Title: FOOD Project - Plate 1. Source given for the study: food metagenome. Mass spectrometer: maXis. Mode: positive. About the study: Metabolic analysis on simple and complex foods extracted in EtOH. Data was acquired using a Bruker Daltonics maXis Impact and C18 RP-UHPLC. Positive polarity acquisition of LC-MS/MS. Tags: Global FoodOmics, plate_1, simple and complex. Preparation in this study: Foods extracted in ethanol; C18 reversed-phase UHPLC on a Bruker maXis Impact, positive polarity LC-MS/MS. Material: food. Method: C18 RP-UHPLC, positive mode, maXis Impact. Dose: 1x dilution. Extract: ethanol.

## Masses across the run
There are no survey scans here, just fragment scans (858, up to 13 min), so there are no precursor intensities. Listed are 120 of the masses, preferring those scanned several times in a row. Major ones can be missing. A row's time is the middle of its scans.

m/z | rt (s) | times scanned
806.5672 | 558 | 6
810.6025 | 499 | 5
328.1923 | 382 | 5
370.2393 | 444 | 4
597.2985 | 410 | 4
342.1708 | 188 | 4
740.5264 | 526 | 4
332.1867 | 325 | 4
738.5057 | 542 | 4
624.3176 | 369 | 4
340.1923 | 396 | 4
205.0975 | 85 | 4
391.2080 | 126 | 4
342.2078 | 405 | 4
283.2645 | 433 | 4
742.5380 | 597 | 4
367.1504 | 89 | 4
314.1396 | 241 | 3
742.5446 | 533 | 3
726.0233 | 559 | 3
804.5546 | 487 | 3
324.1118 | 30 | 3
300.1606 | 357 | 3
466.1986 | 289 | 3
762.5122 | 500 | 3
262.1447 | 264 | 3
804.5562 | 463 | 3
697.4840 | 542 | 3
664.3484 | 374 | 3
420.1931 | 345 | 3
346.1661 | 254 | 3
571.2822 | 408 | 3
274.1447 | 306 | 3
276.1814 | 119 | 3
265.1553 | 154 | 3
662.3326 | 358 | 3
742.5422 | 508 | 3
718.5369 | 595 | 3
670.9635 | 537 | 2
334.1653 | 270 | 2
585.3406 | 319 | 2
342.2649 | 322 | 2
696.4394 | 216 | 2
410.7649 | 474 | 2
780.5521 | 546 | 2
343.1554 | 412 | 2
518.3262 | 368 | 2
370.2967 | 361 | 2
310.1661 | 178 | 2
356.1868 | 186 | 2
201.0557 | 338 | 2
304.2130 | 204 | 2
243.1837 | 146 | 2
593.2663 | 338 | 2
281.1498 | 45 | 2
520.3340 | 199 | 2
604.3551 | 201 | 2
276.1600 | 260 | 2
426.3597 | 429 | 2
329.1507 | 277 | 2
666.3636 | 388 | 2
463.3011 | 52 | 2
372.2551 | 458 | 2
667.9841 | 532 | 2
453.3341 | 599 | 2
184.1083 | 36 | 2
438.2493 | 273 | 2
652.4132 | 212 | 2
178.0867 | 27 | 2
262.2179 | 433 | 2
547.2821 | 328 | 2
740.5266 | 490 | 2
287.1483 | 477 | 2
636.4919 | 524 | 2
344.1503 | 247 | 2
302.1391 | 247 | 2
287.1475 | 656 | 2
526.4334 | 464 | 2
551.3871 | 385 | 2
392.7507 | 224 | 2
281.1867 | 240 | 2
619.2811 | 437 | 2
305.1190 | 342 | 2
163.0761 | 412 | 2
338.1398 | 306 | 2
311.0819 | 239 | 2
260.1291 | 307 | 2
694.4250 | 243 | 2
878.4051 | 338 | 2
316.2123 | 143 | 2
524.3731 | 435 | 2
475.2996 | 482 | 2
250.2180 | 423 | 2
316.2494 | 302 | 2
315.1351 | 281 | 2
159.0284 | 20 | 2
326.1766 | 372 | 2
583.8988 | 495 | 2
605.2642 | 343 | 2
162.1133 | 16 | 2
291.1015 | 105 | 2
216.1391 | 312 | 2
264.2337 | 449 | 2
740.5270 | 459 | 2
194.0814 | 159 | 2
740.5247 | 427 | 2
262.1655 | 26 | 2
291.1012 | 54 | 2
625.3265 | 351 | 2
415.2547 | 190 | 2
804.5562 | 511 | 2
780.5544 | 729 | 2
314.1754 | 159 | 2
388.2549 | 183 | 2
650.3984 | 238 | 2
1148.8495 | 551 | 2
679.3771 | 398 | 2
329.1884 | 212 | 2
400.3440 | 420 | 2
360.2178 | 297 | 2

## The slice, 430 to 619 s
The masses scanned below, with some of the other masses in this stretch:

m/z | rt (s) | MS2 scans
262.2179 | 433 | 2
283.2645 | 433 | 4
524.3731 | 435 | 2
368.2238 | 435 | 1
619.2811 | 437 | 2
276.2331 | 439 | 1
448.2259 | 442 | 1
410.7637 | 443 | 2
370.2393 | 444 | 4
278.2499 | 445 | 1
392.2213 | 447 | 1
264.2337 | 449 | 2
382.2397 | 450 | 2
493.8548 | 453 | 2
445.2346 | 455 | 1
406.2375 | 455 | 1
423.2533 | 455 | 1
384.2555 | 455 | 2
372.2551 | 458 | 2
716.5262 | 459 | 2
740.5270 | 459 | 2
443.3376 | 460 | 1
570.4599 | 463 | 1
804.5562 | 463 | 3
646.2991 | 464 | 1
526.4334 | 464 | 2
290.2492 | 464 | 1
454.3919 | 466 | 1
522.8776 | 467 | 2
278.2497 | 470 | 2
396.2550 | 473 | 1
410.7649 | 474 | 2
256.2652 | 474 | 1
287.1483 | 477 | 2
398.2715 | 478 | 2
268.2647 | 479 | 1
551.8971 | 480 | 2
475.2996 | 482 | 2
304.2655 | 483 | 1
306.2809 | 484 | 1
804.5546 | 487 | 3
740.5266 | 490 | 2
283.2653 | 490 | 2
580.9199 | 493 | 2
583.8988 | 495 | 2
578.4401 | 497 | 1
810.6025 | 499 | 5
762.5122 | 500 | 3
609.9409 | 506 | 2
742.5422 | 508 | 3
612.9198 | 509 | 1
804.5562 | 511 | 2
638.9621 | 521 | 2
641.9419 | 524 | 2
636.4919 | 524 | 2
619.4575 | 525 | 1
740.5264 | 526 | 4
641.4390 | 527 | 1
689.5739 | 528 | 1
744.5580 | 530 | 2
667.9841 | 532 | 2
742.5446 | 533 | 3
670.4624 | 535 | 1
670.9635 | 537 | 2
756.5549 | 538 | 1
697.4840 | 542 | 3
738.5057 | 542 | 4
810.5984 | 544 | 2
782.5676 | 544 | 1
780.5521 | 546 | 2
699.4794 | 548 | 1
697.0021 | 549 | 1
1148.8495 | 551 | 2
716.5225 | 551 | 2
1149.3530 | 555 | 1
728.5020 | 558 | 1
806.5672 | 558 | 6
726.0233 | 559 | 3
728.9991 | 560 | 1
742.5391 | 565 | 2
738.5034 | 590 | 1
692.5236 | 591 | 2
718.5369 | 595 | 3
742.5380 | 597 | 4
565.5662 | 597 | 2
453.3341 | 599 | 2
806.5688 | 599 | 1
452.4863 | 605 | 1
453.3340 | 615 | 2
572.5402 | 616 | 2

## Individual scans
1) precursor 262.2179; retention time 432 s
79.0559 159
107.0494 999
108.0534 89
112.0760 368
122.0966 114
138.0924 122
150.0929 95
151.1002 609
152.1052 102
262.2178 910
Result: Tentatively the lipid FA 12:3 amide of piperidine (C17H27NO, [M+H]+). Estimated probability 0.82.
Annotated peaks:
107.0494 = C7H7O+
112.0760 = C6H10NO+
122.0966 = C8H12N+
138.0924 = C8H12NO+
151.1002 = C9H13NO+•
262.2178 = precursor

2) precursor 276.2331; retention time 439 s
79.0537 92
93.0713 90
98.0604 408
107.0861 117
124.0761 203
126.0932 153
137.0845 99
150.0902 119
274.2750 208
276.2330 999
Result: Tentatively the lipid FA 14:3 amide of pyrrolidine (C18H29NO, [M+H]+). Estimated probability 0.75.
Annotated peaks:
79.0537 = C6H7+
98.0604 = C5H8NO+
107.0861 = C8H11+
124.0761 = C7H10NO+
137.0845 = C8H11NO+•
276.2330 = precursor

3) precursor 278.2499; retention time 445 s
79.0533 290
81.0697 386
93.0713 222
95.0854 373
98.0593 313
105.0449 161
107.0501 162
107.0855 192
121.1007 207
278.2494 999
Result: Tentatively the lipid FA 14:3 amide of isobutylamine (C18H31NO, [M+H]+). Estimated probability 0.59.
Annotated peaks:
81.0697 = C6H9+
95.0854 = C7H11+
98.0593 = C5H8NO+
107.0501 = C7H7O+
107.0855 = C8H11+
121.1007 = C9H13+
278.2494 = precursor

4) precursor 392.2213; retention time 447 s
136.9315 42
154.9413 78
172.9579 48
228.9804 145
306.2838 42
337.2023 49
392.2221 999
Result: Composition C23H31NNaO3+; not identified further. This ion alone may not settle the call.

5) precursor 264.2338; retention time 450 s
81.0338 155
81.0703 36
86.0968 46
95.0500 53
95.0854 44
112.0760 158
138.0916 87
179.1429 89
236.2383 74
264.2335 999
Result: Tentatively the lipid FA 12:2 amide of piperidine (C17H29NO, [M+H]+). Estimated probability 0.74.
Annotated peaks:
81.0338 = C5H5O+
81.0703 = C6H9+
86.0968 = C5H12N+
95.0500 = C6H7O+
95.0854 = C7H11+
112.0760 = C6H10NO+
138.0916 = C8H12NO+
179.1429 = C12H19O+
236.2383 = C16H30N+
264.2335 = precursor

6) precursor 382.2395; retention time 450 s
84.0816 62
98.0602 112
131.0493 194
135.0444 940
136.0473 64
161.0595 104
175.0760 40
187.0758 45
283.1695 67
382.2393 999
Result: Tentatively O=C(C=CC=CCCCCCCC=Cc1ccc2c(c1)OCO2)N1CCCC1 or a related isomer (C24H31NO3, [M+H]+). Estimated probability 0.60. Class: Benzodioxoles.
Annotated peaks:
84.0816 = C5H10N+
98.0602 = C5H8NO+
131.0493 = C9H7O+
135.0444 = C8H7O2+
161.0595 = C10H9O2+
175.0760 = C11H11O2+
187.0758 = C12H11O2+
283.1695 = C19H23O2+
382.2393 = precursor

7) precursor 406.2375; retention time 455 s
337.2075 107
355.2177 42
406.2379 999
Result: Composition C24H33NNaO3+; not identified further. This ion alone may not settle the call.

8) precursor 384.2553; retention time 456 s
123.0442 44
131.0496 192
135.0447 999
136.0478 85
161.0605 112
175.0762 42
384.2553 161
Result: guineensine, C24H33NO3, [M+H]+, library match (level 2). SMILES CC(C)CNC(=O)C=CC=CCCCCCCC=Cc1ccc2c(c1)OCO2 Chain isomers are possible. Belongs to Organoheterocyclic compounds > Benzodioxoles.
Annotated peaks:
123.0442 = C7H7O2+
131.0496 = C9H7O+
135.0447 = C8H7O2+
161.0605 = C10H9O2+
175.0762 = C11H11O2+
384.2553 = precursor

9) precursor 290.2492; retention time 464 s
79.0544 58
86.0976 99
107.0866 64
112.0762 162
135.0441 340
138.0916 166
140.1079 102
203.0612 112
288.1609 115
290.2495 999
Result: Composition C19H32NO+; not identified further.

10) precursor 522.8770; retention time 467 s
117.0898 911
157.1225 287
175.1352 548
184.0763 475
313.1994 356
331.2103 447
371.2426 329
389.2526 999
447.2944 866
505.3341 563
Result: Formula: undetermined. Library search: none.

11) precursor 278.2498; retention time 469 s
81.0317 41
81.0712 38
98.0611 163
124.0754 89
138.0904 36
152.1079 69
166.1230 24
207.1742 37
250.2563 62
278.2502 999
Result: Tentatively the lipid FA 14:2 amide of pyrrolidine (C18H31NO, [M+H]+). Estimated probability 0.56.
Annotated peaks:
98.0611 = C5H8NO+
124.0754 = C7H10NO+
152.1079 = C9H14NO+
166.1230 = C10H16NO+
207.1742 = C14H23O+
278.2502 = precursor

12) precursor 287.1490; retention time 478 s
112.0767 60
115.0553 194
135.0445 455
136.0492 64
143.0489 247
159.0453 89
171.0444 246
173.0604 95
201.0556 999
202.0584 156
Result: Tentative composition C17H20NO3+. Estimated probability 0.85. Class: Benzodioxoles. The selected precursor is its M+1 isotope peak.

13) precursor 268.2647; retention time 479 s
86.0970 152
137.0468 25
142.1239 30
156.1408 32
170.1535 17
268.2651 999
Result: Likely formula C17H33NO ([M+H]+, ion C17H34NO+). Estimated probability 0.85.
Annotated peaks:
86.0970 = C5H12N+
142.1239 = C8H16NO+
170.1535 = C10H20NO+
268.2651 = precursor
Candidates for C17H33NO [M+H]+, with the chance of each:
49% 1-piperidin-1-yldodecan-1-one, CCCCCCCCCCCC(=O)N1CCCCC1
51% other

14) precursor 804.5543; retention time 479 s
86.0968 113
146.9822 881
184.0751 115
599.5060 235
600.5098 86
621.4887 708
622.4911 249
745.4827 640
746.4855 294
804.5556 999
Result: Tentatively the lipid PC 36:4 (C44H80NO8P, [M+Na]+). Estimated probability 0.60.
Annotated peaks:
86.0968 = C5H12N+
146.9822 = C2H5NaO4P+
184.0751 = C12H10NO+
745.4827 = C41H71NaO8P+
804.5556 = precursor

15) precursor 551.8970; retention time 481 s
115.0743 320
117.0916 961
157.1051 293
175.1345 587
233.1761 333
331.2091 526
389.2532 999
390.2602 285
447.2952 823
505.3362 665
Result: Small ions: 117.0916 C6H13O2+. Formula: undetermined. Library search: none.

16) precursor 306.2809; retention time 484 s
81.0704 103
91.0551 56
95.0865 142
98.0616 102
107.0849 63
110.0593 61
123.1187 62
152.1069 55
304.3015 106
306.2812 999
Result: Likely formula C20H35NO ([M+H]+, ion C20H36NO+). Estimated probability 0.76.
Annotated peaks:
81.0704 = C6H9+
91.0551 = C7H7+
95.0865 = C7H11+
107.0849 = C8H11+
110.0593 = C6H8NO+
152.1069 = C9H14NO+
306.2812 = precursor

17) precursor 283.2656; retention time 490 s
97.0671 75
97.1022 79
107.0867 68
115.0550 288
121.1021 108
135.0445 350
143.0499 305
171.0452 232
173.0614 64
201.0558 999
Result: Composition C18H35O2+; not identified further. Some main peaks are unassigned, so the spectrum may be mixed.

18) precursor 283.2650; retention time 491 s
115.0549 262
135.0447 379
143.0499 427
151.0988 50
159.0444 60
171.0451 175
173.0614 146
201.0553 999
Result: Composition C18H35O2+; not identified further. Some main peaks are unassigned, so the spectrum may be mixed.

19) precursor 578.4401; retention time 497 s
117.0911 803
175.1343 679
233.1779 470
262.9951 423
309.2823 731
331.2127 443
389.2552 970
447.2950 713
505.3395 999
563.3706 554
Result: Formula: undetermined. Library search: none.

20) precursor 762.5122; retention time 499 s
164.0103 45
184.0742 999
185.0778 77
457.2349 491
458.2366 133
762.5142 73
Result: Composition C41H74NNaO8P+; not identified further. Estimated probability 0.93. Class: Glycerophospholipids.

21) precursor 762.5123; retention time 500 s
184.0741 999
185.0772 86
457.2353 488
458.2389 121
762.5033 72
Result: Composition C41H74NNaO8P+; not identified further. Estimated probability 0.93. Class: Glycerophospholipids.

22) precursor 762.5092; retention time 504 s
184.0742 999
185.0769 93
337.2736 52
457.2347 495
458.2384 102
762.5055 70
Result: Composition C41H74NNaO8P+; not identified further. Estimated probability 0.93. Class: Glycerophospholipids.

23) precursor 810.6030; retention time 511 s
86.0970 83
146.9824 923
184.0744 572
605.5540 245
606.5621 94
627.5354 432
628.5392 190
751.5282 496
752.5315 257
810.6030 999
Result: Composition C44H86NNaO8P+; not identified further. A better scan would help confirm this. Estimated probability 0.93.
Annotated peaks:
86.0970 = C5H12N+
146.9824 = C2H5NaO4P+
605.5540 = C39H73O4+
751.5282 = C41H77NaO8P+
810.6030 = precursor

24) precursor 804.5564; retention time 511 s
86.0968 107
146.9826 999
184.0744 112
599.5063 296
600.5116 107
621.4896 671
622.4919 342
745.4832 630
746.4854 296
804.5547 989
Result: Tentatively the lipid PC 36:4 (C44H80NO8P, [M+Na]+). Estimated probability 0.60.
Annotated peaks:
86.0968 = C5H12N+
146.9826 = C2H5NaO4P+
622.4919 = C35H70NNaO4P+
745.4832 = C41H71NaO8P+
804.5547 = precursor

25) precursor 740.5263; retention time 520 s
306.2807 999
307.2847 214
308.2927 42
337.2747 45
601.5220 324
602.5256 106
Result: Tentatively LNAPE 18:2/N-18:2, CCCCCC=CCC=CCCCCCCCC(=O)NCCOP(=O)(O)OCC(O)COC(=O)CCCCCCCC=CCC=CCCCCC or a related isomer (C41H74NO8P, [M+H]+). Estimated probability 0.60. Class: Glycerophospholipids.
Annotated peaks:
306.2807 = C20H36NO+
337.2747 = C21H37O3+
601.5220 = C39H69O4+

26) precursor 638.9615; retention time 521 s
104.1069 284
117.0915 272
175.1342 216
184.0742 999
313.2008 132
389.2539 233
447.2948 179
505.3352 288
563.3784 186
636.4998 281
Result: Small ions: 104.1069 C5H14NO+. Commonly read as 104.1069 (choline), though other structures fit. Formula: undetermined. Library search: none.

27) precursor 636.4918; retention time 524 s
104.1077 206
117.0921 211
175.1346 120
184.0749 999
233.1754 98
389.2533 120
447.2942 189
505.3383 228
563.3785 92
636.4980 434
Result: Small ions: 117.0921 C6H13O2+, 104.1077 C5H14NO+. Commonly read as 104.1077 (choline), though other structures fit. Formula: undetermined. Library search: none.

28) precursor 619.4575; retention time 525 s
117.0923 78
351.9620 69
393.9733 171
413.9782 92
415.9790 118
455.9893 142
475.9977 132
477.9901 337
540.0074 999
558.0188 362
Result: Small ions: 117.0923 C6H13O2+. Formula: undetermined. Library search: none.

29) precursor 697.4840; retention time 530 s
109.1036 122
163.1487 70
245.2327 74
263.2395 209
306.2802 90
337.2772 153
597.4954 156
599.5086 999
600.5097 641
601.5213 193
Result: Tentatively the lipid PA 36:4 (C39H69O8P, [M+H]+). Estimated probability 0.51.
Annotated peaks:
163.1487 = C12H19+
599.5086 = C39H67O4+
600.5097 = C39H68O4+•
601.5213 = C39H69O4+

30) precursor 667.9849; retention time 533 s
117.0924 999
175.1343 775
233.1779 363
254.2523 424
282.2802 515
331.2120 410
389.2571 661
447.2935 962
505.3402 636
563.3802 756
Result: Small ions: 117.0924 C6H13O2+. Formula: undetermined. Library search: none.

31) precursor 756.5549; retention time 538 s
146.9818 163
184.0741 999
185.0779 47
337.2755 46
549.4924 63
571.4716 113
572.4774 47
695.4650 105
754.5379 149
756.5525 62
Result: Likely formula C42H78NO8P ([M+H]+, ion C42H79NO8P+). Estimated probability 0.85. Class: Glycerophospholipids.
Annotated peaks:
184.0741 = C5H15NO4P+
337.2755 = C21H37O3+
549.4924 = C35H65O4+
571.4716 = C37H63O4+
756.5525 = precursor

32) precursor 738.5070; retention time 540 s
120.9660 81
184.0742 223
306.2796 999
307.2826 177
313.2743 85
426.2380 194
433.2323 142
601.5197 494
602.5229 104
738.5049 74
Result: Tentative composition C39H74NNaO8P+. Estimated probability 0.71. Class: Glycerophospholipids.
Annotated peaks:
306.2796 = C20H36NO+
313.2743 = C19H37O3+
426.2380 = C20H38NNaO5P+
433.2323 = C19H39NaO7P+
601.5197 = C37H70NaO4+
738.5049 = precursor

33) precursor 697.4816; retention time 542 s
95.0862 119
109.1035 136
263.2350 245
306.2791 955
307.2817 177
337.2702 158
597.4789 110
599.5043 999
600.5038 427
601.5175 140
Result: Likely formula C39H69O8P ([M+H]+, ion C39H70O8P+). Some main peaks are unassigned, so the spectrum may be mixed.

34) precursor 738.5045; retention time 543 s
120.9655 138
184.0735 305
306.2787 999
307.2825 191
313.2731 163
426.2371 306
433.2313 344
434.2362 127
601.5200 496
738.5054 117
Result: Tentative composition C39H74NNaO8P+. Estimated probability 0.71. Class: Glycerophospholipids.
Annotated peaks:
313.2731 = C19H37O3+
426.2371 = C20H38NNaO5P+
433.2313 = C19H39NaO7P+
601.5200 = C37H70NaO4+
738.5054 = precursor

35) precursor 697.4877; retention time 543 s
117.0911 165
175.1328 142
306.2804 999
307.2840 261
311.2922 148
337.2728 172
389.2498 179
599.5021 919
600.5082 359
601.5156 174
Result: Composition C39H70O8P+; not identified further. A better scan would help confirm this.

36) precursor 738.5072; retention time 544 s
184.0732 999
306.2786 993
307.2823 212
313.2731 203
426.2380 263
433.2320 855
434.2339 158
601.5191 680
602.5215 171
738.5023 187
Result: Tentative composition C39H74NNaO8P+. Estimated probability 0.71. Class: Glycerophospholipids.
Annotated peaks:
313.2731 = C19H37O3+
426.2380 = C20H38NNaO5P+
433.2320 = C19H39NaO7P+
601.5191 = C37H70NaO4+
738.5023 = precursor

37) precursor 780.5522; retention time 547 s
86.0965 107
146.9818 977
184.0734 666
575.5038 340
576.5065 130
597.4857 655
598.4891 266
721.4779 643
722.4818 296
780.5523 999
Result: Likely formula C42H80NO8P ([M+Na]+, ion C42H80NNaO8P+). Estimated probability 0.74. Class: Glycerophospholipids.
Annotated peaks:
86.0965 = C5H12N+
146.9818 = C2H5NaO4P+
721.4779 = C39H71NaO8P+
780.5523 = precursor

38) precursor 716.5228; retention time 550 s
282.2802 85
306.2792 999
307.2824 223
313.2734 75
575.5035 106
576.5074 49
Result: Likely formula C39H74NO8P ([M+H]+, ion C39H75NO8P+). Estimated probability 0.97. Class: Glycerophospholipids.
Annotated peaks:
282.2802 = C18H36NO+
306.2792 = C20H36NO+
313.2734 = C19H37O3+
575.5035 = C37H67O4+

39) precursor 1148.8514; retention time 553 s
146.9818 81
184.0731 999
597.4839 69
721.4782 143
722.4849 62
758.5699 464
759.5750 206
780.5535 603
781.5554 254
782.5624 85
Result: Tentatively the lipid LPE 24:0 (C29H60NO7P, [2M+NH4]+). This ion alone may not settle the call. Estimated probability 0.55.
Annotated peaks:
721.4782 = C34H75O11P2+
758.5699 = C37H81N3O10P+

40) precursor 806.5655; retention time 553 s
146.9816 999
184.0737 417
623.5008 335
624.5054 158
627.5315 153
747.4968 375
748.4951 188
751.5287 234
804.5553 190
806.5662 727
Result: Tentative composition C44H82NNaO8P+. Estimated probability 0.74. Class: Glycerophospholipids.
Annotated peaks:
146.9816 = C2H5NaO4P+
747.4968 = C41H73NaO8P+
748.4951 = C40H72NNaO8P+
806.5662 = precursor

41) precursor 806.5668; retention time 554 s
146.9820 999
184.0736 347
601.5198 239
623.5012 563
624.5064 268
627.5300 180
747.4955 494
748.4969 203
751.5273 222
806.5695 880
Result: Tentative composition C44H82NNaO8P+. Estimated probability 0.74. Class: Glycerophospholipids.
Annotated peaks:
146.9820 = C2H5NaO4P+
747.4955 = C41H73NaO8P+
806.5695 = precursor

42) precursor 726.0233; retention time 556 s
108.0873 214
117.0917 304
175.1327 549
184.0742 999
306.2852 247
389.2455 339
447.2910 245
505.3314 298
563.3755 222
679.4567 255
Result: Small ions: 117.0917 C6H13O2+. Formula: undetermined. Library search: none.

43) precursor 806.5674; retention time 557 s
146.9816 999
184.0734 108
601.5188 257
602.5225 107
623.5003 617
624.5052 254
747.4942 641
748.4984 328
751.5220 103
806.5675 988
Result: Tentative composition C44H82NNaO8P+. Estimated probability 0.74. Class: Glycerophospholipids.
Annotated peaks:
146.9816 = C2H5NaO4P+
747.4942 = C41H73NaO8P+
748.4984 = C41H74NaO8P+•
751.5220 = C41H77NaO8P+
806.5675 = precursor

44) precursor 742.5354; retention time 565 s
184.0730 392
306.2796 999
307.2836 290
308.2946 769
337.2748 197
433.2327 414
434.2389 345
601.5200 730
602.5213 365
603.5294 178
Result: Tentative composition C41H77NO8P+. Estimated probability 0.68. Class: Glycerophospholipids.
Annotated peaks:
184.0730 = C5H15NO4P+
306.2796 = C20H36NO+
308.2946 = C20H38NO+
337.2748 = C21H37O3+
601.5200 = C39H69O4+

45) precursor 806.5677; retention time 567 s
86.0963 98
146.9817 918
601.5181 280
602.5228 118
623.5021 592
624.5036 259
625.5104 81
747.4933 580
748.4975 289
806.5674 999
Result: Tentative composition C44H82NNaO8P+. Estimated probability 0.74. Class: Glycerophospholipids.
Annotated peaks:
86.0963 = C5H12N+
146.9817 = C2H5NaO4P+
747.4933 = C41H73NaO8P+
806.5674 = precursor

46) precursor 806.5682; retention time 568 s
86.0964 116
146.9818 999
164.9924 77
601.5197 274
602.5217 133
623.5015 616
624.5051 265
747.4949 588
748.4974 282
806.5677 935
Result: Tentative composition C44H82NNaO8P+. Estimated probability 0.74. Class: Glycerophospholipids.
Annotated peaks:
86.0964 = C5H12N+
146.9818 = C2H5NaO4P+
164.9924 = C2H7NaO5P+
747.4949 = C41H73NaO8P+
806.5677 = precursor

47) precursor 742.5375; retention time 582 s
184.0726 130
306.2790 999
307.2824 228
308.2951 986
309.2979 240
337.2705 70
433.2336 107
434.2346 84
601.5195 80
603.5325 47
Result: Tentative composition C41H77NO8P+. Estimated probability 0.68. Class: Glycerophospholipids.
Annotated peaks:
184.0726 = C5H15NO4P+
306.2790 = C20H36NO+
308.2951 = C20H38NO+
433.2336 = C21H38O7P+
601.5195 = C39H69O4+
603.5325 = C39H71O4+

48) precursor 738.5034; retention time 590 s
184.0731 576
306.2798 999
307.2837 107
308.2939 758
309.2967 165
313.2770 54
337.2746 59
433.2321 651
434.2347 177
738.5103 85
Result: Tentative composition C41H73NO8P+. A better scan would help confirm this. Estimated probability 0.77.
Annotated peaks:
184.0731 = C5H15NO4P+
306.2798 = C20H36NO+
308.2939 = C20H38NO+
337.2746 = C21H37O3+
738.5103 = precursor

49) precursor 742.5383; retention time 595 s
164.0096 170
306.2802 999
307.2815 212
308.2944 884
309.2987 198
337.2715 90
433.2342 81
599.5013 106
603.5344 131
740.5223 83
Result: Tentative composition C41H77NO8P+. Estimated probability 0.68. Class: Glycerophospholipids.
Annotated peaks:
306.2802 = C20H36NO+
308.2944 = C20H38NO+
433.2342 = C21H38O7P+
599.5013 = C39H67O4+
603.5344 = C39H71O4+

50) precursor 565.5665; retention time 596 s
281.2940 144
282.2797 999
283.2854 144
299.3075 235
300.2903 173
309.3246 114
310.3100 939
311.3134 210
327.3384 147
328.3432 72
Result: [M+H]+ of C36H72N2O2; probably N-[2-(hexadecanoylamino)ethyl]octadecanamide, CCCCCCCCCCCCCCCCCC(=O)NCCNC(=O)CCCCCCCCCCCCCCC or a near isomer. Estimated probability 0.73. Class: Fatty Acyls.
Annotated peaks:
281.2940 = C18H37N2+
282.2797 = C18H36NO+
299.3075 = C18H39N2O+
300.2903 = C18H38NO2+
310.3100 = C20H40NO+
327.3384 = C20H43N2O+

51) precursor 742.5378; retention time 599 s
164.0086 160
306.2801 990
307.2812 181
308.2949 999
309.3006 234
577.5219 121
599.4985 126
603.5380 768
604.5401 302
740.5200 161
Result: Tentative composition C41H77NO8P+. Estimated probability 0.68. Class: Glycerophospholipids.
Annotated peaks:
306.2801 = C20H36NO+
308.2949 = C20H38NO+
577.5219 = C37H69O4+
603.5380 = C39H71O4+

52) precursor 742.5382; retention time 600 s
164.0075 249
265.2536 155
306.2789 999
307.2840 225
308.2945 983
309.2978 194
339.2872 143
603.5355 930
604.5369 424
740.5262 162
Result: Tentative composition C41H77NO8P+. Estimated probability 0.68. Class: Glycerophospholipids.
Annotated peaks:
265.2536 = C18H33O+
306.2789 = C20H36NO+
308.2945 = C20H38NO+
603.5355 = C39H71O4+

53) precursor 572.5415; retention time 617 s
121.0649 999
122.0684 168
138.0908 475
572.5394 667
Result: [M+H]+ of C38H69NO2; probably N-[2-(4-hydroxyphenyl)ethyl]triacontanamide, CCCCCCCCCCCCCCCCCCCCCCCCCCCCCC(=O)NCCc1ccc(O)cc1 or a near isomer. Estimated probability 0.85. Class: Phenols.
Annotated peaks:
121.0649 = C8H9O+
138.0908 = C8H12NO+
572.5394 = precursor
Candidates for C38H69NO2 [M+H]+, with the chance of each:
21% N-[2-(4-hydroxyphenyl)ethyl]triacontanamide, CCCCCCCCCCCCCCCCCCCCCCCCCCCCCC(=O)NCCc1ccc(O)cc1
79% other

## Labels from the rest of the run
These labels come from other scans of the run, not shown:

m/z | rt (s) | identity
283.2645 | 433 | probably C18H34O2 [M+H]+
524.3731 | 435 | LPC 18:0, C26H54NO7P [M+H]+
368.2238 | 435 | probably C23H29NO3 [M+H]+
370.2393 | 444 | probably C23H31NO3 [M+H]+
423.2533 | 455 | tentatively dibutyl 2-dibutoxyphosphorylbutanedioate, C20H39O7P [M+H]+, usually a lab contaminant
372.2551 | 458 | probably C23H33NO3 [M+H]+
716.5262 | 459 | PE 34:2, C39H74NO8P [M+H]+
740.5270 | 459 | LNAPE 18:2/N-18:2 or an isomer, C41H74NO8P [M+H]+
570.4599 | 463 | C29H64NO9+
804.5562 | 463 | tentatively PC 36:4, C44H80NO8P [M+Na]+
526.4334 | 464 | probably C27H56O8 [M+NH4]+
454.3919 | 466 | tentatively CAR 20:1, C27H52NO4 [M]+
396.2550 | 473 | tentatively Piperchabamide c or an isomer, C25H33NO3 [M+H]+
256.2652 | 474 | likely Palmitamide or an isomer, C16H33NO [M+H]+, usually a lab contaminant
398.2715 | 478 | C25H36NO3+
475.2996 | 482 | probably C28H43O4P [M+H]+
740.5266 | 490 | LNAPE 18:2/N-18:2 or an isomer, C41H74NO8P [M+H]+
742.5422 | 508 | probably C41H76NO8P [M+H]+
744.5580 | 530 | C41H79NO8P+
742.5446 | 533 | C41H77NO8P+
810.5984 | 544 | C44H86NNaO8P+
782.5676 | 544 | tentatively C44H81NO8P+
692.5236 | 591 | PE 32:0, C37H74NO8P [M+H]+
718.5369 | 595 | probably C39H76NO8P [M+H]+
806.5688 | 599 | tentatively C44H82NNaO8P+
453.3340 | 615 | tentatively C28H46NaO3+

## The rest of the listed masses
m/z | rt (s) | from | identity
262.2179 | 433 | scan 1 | tentatively FA 12:3 amide of piperidine, C17H27NO [M+H]+
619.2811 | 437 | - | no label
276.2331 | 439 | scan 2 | tentatively FA 14:3 amide of pyrrolidine, C18H29NO [M+H]+
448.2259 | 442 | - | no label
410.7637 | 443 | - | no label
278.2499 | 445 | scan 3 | tentatively FA 14:3 amide of isobutylamine, C18H31NO [M+H]+
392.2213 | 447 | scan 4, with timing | probably [M+Na]+ of the molecule that gives 370.2393 (C23H31NO3)
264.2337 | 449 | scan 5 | tentatively FA 12:2 amide of piperidine, C17H29NO [M+H]+
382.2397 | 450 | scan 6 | tentatively O=C(C=CC=CCCCCCCC=Cc1ccc2c(c1)OCO2)N1CCCC1 or an isomer, C24H31NO3 [M+H]+
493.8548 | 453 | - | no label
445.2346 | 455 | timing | probably [M+Na]+ of the molecule that gives 423.2533 (tentatively dibutyl 2-dibutoxyphosphorylbutanedioate), usually a lab contaminant
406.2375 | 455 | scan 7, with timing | probably [M+Na]+ of the molecule that gives 384.2555 (putatively guineensine or an isomer)
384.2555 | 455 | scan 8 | putatively guineensine or an isomer, C24H33NO3 [M+H]+
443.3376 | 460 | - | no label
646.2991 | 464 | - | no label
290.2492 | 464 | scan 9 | probably C19H32NO+
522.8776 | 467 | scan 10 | no label
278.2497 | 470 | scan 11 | tentatively FA 14:2 amide of pyrrolidine, C18H31NO [M+H]+
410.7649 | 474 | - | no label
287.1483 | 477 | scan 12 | perhaps an isotope peak of C17H20NO3+
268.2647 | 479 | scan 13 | probably C17H33NO [M+H]+
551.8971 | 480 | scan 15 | no label
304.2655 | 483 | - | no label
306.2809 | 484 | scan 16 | probably C20H35NO [M+H]+
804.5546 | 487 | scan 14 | tentatively PC 36:4, C44H80NO8P [M+Na]+
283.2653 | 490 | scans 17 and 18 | probably C18H35O2+ (the spectrum may be mixed)
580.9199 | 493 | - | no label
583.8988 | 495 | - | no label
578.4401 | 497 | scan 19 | no label
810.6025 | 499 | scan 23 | probably C44H86NNaO8P+
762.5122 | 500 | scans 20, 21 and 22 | C41H74NNaO8P+
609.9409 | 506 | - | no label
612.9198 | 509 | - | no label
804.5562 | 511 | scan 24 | tentatively PC 36:4, C44H80NO8P [M+Na]+
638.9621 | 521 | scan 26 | no label
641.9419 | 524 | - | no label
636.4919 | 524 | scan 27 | no label
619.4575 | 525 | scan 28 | no label
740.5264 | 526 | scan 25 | tentatively LNAPE 18:2/N-18:2 or an isomer, C41H74NO8P [M+H]+
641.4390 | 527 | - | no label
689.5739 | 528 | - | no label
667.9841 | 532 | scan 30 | no label
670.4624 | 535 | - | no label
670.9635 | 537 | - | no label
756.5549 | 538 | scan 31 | probably C42H78NO8P [M+H]+
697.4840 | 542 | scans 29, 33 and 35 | tentatively PA 36:4, C39H69O8P [M+H]+
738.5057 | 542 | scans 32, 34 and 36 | tentatively C39H74NNaO8P+
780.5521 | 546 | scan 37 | probably C42H80NO8P [M+Na]+
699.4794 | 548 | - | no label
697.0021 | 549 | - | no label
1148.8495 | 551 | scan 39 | tentatively LPE 24:0, C29H60NO7P [2M+NH4]+
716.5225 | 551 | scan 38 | probably C39H74NO8P [M+H]+
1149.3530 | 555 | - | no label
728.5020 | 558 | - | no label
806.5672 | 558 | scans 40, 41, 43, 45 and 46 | tentatively C44H82NNaO8P+
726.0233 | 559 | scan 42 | no label
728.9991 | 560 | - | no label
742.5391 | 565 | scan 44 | tentatively C41H77NO8P+
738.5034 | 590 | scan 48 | tentatively C41H73NO8P+
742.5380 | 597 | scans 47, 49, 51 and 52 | tentatively C41H77NO8P+
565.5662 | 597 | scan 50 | likely N-[2-(hexadecanoylamino)ethyl]octadecanamide or an isomer, C36H72N2O2 [M+H]+, usually a lab contaminant
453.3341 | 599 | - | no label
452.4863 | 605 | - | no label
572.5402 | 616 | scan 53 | likely N-[2-(4-hydroxyphenyl)ethyl]triacontanamide or an isomer, C38H69NO2 [M+H]+

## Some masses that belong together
- At 444 s, 2 masses probably come from one molecule, C23H31NO3: 370.2393 [M+H]+ and 392.2213 [M+Na]+.
- At 455 s, 2 masses probably come from one molecule, tentatively dibutyl 2-dibutoxyphosphorylbutanedioate (C20H39O7P), usually a lab contaminant: 423.2533 [M+H]+ and 445.2346 [M+Na]+.
- At 455 s, 2 masses probably come from one molecule, putatively guineensine or an isomer (C24H33NO3): 384.2555 [M+H]+ and 406.2375 [M+Na]+.